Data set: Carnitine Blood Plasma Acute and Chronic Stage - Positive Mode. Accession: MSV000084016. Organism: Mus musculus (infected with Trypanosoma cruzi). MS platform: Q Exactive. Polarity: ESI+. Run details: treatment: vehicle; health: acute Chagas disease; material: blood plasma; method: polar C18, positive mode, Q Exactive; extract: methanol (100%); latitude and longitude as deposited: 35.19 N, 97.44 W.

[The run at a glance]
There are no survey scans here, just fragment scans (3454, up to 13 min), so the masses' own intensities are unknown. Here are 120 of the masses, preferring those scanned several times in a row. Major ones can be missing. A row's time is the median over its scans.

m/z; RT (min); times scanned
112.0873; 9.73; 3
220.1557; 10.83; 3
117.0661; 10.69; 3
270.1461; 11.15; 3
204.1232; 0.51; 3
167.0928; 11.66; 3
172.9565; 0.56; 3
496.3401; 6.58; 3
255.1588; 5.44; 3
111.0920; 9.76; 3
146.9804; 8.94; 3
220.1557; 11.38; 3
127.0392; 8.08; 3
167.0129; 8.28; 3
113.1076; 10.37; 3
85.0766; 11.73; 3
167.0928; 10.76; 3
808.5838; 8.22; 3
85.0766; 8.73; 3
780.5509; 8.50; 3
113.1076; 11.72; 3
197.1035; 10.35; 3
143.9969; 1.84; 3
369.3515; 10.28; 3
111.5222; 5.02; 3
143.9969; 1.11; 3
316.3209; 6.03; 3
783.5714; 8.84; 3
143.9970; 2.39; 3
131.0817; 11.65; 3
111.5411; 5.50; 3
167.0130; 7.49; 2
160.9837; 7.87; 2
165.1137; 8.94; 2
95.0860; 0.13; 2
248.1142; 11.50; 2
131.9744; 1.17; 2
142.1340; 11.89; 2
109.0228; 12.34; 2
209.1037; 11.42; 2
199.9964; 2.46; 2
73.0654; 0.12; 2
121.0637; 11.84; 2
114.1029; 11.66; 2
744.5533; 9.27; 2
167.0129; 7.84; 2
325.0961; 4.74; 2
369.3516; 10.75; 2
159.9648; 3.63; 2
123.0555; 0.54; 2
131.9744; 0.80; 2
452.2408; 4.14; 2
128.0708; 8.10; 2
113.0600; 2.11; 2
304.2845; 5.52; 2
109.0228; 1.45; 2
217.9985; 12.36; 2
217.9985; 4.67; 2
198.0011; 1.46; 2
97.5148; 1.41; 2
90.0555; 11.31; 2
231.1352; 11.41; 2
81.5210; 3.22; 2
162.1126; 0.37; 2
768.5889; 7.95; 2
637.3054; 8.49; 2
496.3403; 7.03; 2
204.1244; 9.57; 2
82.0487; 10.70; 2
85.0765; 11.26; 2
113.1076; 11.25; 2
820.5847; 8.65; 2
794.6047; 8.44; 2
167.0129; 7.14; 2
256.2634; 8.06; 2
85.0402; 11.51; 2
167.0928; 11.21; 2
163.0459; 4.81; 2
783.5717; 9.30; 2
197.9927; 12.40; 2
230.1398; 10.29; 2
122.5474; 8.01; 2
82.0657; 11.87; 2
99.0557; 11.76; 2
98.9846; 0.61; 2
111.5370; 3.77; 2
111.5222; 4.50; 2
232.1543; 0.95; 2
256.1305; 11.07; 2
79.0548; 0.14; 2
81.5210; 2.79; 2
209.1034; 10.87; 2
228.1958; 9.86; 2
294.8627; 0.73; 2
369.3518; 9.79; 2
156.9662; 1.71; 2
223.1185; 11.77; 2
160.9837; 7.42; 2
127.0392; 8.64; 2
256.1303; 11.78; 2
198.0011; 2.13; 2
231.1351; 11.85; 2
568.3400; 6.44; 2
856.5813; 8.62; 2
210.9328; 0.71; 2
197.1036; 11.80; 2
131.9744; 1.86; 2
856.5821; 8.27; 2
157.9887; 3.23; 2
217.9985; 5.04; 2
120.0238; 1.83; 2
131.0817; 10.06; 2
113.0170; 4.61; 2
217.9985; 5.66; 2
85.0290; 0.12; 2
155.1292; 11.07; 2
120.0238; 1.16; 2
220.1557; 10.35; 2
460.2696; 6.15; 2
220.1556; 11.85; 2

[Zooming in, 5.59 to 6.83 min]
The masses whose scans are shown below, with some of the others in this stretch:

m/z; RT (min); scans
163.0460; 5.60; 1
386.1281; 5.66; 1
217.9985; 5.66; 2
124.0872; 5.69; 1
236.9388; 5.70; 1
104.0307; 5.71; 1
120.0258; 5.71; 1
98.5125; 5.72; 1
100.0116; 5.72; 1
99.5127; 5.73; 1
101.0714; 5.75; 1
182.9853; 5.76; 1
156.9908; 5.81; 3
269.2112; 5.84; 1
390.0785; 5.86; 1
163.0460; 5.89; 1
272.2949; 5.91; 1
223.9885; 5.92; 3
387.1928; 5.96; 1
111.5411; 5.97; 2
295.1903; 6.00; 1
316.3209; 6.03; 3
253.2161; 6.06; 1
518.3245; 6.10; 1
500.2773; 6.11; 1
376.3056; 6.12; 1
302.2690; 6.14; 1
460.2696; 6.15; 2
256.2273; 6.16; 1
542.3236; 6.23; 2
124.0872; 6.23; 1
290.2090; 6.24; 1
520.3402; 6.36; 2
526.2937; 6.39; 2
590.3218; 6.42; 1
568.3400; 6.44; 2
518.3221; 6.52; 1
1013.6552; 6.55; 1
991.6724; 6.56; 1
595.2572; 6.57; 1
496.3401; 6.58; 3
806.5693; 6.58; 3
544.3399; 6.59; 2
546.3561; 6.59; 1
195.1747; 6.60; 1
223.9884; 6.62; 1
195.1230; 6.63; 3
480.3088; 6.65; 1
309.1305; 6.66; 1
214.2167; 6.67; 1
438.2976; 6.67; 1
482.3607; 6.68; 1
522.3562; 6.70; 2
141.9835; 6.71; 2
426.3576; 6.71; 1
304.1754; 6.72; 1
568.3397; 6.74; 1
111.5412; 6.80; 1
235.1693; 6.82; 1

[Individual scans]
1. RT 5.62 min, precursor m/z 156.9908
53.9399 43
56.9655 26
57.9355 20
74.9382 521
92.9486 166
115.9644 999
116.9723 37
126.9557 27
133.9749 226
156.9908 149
Likely inorganic or metal-containing ion. (p = 0.80)

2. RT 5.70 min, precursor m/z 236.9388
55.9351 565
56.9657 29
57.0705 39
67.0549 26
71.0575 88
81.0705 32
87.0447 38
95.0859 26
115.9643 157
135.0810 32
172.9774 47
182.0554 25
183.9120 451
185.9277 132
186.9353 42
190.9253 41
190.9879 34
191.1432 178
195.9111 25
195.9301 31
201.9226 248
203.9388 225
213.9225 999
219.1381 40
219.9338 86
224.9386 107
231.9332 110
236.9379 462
Likely inorganic or metal-containing ion. (p = 0.80)

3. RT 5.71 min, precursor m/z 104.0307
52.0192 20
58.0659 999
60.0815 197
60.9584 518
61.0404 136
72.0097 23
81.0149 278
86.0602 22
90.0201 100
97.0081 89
Not annotated.

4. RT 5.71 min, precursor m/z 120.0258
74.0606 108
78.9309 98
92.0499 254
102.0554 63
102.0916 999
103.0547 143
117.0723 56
Unassigned.

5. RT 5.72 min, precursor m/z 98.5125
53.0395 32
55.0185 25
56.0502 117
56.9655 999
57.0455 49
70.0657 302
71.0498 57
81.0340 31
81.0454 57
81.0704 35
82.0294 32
No annotation.

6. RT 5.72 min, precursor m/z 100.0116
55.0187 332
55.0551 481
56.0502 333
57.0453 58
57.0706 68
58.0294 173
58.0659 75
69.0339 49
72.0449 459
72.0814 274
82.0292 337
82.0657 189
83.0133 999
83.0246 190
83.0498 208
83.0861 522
Unassigned.

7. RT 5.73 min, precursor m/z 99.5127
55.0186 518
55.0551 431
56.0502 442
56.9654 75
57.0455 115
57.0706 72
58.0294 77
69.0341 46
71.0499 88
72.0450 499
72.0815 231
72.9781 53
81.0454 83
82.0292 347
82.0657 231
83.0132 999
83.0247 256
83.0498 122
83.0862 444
No confident match or formula.

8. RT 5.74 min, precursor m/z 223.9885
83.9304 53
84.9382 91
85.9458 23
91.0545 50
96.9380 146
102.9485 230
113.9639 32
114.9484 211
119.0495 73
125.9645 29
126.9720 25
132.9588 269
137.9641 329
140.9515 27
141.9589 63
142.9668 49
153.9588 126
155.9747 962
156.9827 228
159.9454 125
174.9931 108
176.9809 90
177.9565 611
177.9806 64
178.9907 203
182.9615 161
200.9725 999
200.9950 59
Likely inorganic or metal-containing ion. (p = 0.80)

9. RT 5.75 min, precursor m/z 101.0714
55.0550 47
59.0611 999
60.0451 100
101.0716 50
Tentative composition C4H9N2O+. (p = 0.61).
Assigned peaks:
  59.0611 C2H7N2+ (C2H2O lost)
  60.0451 C2H6NO+ (C2H3N lost)
  101.0716 C4H9N2O+ precursor

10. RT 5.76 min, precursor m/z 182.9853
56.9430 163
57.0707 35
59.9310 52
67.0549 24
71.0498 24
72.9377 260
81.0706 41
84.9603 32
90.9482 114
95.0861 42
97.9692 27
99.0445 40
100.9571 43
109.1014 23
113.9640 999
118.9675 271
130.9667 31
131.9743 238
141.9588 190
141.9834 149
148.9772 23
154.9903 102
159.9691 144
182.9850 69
Likely inorganic or metal-containing ion. (p = 0.80)

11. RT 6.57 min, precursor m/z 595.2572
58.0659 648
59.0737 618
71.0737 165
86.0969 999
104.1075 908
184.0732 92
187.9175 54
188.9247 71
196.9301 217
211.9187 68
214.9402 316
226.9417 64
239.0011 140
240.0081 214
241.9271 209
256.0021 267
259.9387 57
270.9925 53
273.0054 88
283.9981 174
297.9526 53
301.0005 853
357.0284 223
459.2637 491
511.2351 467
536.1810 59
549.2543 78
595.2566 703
Fragments with one fitting formula: 104.1075 C5H14NO+, 86.0969 C5H12N+, 58.0659 C3H8N+. Commonly read as 104.1075 (choline), though other structures fit.

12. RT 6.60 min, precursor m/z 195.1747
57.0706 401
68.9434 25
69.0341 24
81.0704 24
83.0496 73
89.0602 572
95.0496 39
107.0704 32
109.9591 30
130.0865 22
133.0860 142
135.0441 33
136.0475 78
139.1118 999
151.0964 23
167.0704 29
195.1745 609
Likely formula C13H22O ([M+H]+, ion C13H23O+). (p = 0.86).
Assigned peaks:
  57.0706 C4H9+ (C9H14O lost)
  83.0496 C5H7O+ (C8H16 lost)
  139.1118 C9H15O+ (C4H8 lost)
  195.1745 C13H23O+ precursor

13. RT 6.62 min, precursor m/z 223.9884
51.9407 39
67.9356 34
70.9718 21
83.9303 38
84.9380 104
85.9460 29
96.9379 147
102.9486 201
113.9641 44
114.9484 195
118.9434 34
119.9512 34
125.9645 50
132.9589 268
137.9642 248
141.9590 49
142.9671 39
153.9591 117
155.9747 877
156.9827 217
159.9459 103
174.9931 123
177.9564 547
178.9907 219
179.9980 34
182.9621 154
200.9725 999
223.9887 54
Likely inorganic or metal-containing ion. (p = 0.80)

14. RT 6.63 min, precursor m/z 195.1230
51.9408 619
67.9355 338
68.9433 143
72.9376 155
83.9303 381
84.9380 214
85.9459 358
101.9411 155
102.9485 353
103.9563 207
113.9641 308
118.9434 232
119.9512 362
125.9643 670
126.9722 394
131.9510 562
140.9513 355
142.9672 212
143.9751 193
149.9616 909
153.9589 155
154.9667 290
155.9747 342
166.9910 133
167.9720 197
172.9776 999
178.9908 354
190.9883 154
Likely inorganic or metal-containing ion. (p = 0.80)

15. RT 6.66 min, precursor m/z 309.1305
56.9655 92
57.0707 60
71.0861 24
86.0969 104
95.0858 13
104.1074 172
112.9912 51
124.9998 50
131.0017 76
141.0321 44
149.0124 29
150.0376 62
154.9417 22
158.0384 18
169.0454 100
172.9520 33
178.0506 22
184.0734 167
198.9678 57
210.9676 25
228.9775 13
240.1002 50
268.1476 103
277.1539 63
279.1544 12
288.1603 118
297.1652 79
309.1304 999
Fragments with one fitting formula: 104.1074 C5H14NO+, 95.0858 C7H11+, 86.0969 C5H12N+, 71.0861 C5H11+, 57.0707 C4H9+. Commonly read as 104.1074 (choline), though other structures fit.

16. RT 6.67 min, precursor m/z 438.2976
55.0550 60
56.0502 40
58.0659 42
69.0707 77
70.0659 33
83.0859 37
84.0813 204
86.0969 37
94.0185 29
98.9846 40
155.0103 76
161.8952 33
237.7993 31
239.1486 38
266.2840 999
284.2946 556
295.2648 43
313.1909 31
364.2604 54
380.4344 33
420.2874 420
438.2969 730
Tentative: LPE O-16:1 (C21H44NO6P, [M+H]+). The chain is known only by its carbons and double bonds.
Assigned peaks:
  83.0859 C6H11+
  84.0813 C5H10N+
  98.9846 H4O4P+
  155.0103 C3H8O5P+
  266.2840 C18H36N+ (C3H9O6P lost)
  284.2946 C18H38NO+ (C3H7O5P lost)
  420.2874 C21H43NO5P+ (H2O lost)
  438.2969 C21H45NO6P+ precursor

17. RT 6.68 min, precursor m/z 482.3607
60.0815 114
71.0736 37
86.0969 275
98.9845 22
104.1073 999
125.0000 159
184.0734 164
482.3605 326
Lipid LPC O-16:0 (C24H52NO6P, [M+H]+), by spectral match.
Assigned peaks:
  60.0815 C3H10N+
  86.0969 C5H12N+
  104.1073 C5H14NO+
  125.0000 C2H6O4P+
  184.0734 C5H15NO4P+
  482.3605 C24H53NO6P+ precursor

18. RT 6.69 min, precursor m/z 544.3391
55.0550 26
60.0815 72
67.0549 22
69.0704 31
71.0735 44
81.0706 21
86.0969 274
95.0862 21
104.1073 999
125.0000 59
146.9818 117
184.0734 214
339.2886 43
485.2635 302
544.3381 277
[M+Na]+ of LPC 18:1, C26H52NO7P; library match, given at the level the spectrum supports. (lysophosphatidylcholine).
Assigned peaks:
  81.0706 C6H9+
  86.0969 C5H12N+
  95.0862 C7H11+
  104.1073 C5H14NO+
  146.9818 C2H5NaO4P+
  339.2886 C19H40NaO3+
  485.2635 C23H43NaO7P+ (C3H9N lost)
  544.3381 C26H52NNaO7P+ precursor

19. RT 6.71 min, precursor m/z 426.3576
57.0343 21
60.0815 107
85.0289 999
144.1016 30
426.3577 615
Ion formula C25H48NO4+; adduct and structure open. (p = 1.00). Class: Fatty Acyls.
Assigned peaks:
  60.0815 C3H10N+
  85.0289 C4H5O2+
  426.3577 C25H48NO4+ precursor

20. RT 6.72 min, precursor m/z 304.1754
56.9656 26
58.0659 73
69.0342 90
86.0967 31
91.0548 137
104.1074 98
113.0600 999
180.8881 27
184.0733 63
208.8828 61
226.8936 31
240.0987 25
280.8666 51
Likely C=C(C)C(=O)OCCOCCOCCOC(=O)C(=C)C (C14H22O6, [M+NH4]+). (p = 0.72).
Possible structures for C14H22O6 [M+NH4]+ (probability):
  C=C(C)C(=O)OCCOCCOCCOC(=O)C(=C)C: 0.72
  other: 0.28
Assigned peaks:
  69.0342 C4H5O+ (piece *C(=O)C(=C)C)
  91.0548 C7H7+
  113.0600 C6H9O2+ (piece *CCOC(=O)C(=C)C)

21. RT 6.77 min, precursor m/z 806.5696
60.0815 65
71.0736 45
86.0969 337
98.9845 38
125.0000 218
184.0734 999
Lipid: PC 38:6 (C46H80NO8P, [M+H]+).
Assigned peaks:
  60.0815 C3H10N+
  86.0969 C5H12N+
  125.0000 C2H6O4P+
  184.0734 C5H15NO4P+

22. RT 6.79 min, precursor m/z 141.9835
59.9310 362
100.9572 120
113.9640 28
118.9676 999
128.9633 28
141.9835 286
Likely inorganic or metal-containing ion. A better scan would help confirm this. (p = 0.74)

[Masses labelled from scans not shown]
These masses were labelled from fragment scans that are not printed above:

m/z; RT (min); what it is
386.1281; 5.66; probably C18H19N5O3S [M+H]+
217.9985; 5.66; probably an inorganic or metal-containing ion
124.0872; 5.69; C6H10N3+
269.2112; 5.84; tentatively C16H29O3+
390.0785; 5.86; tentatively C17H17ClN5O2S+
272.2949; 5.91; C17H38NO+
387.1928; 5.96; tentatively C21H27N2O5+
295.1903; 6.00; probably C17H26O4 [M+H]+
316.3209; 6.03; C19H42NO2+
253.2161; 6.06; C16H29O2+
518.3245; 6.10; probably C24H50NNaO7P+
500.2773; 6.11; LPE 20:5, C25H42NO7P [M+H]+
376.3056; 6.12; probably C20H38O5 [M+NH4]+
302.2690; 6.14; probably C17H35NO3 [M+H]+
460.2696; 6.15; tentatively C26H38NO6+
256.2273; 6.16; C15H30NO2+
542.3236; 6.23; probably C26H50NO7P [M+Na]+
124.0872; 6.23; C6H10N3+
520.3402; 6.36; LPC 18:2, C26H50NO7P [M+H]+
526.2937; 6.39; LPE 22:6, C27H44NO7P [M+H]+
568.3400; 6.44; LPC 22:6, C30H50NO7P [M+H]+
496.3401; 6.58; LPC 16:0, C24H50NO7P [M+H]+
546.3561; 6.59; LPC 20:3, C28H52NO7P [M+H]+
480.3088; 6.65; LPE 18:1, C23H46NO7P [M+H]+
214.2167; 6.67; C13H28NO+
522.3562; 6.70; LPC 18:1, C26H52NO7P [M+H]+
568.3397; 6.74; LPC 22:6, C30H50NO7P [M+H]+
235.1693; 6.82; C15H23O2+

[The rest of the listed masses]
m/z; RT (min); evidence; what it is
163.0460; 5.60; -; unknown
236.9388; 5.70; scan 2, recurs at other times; probably an inorganic or metal-containing ion (perhaps background, or a peak's tail)
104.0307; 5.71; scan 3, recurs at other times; unknown (perhaps background, or a peak's tail)
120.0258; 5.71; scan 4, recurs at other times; unknown (perhaps background, or a peak's tail)
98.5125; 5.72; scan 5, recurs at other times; unknown (perhaps background, or a peak's tail)
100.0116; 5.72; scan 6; unknown
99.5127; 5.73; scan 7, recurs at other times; unknown (perhaps background, or a peak's tail)
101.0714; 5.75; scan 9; tentatively C4H9N2O+
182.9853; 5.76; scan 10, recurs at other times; probably an inorganic or metal-containing ion (perhaps background, or a peak's tail)
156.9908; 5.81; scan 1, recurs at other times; probably an inorganic or metal-containing ion (perhaps background, or a peak's tail)
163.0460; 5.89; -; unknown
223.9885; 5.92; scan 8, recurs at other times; probably an inorganic or metal-containing ion (perhaps background, or a peak's tail)
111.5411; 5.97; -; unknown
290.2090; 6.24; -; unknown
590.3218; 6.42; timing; probably [M+Na]+ of the molecule that gives 568.3400 (LPC 22:6)
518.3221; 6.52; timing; probably [M+Na]+ of the molecule that gives 496.3401 (LPC 16:0)
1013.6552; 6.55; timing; probably [2M+Na]+ of the molecule that gives 496.3401 (LPC 16:0)
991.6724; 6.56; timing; probably [2M+H]+ of the molecule that gives 496.3401 (LPC 16:0)
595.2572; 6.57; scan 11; unknown
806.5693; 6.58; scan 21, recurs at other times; PC 38:6, C46H80NO8P [M+H]+ (perhaps background, or a peak's tail)
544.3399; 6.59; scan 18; putatively LPC 18:1, C26H52NO7P [M+Na]+
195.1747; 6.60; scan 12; probably C13H22O [M+H]+
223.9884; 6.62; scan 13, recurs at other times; probably an inorganic or metal-containing ion (perhaps background, or a peak's tail)
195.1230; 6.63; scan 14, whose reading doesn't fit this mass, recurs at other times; unknown (perhaps background, or a peak's tail)
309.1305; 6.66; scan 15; unknown
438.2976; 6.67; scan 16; tentatively LPE O-16:1 or an isomer, C21H44NO6P [M+H]+
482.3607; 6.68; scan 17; putatively LPC O-16:0, C24H52NO6P [M+H]+
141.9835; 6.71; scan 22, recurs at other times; probably an inorganic or metal-containing ion (perhaps background, or a peak's tail)
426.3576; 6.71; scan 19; C25H48NO4+
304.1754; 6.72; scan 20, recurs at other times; likely C=C(C)C(=O)OCCOCCOCCOC(=O)C(=C)C, C14H22O6 [M+NH4]+, usually a lab contaminant (perhaps background, or a peak's tail)
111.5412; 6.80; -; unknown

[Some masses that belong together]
- At 6.44 min, 2 masses probably come from one molecule, LPC 22:6 (C30H50NO7P): 568.3400 [M+H]+ and 590.3218 [M+Na]+.
- At 6.58 min, 4 masses probably come from one molecule, LPC 16:0 (C24H50NO7P): 496.3401 [M+H]+, 518.3221 [M+Na]+, 991.6724 [2M+H]+ and 1013.6552 [2M+Na]+.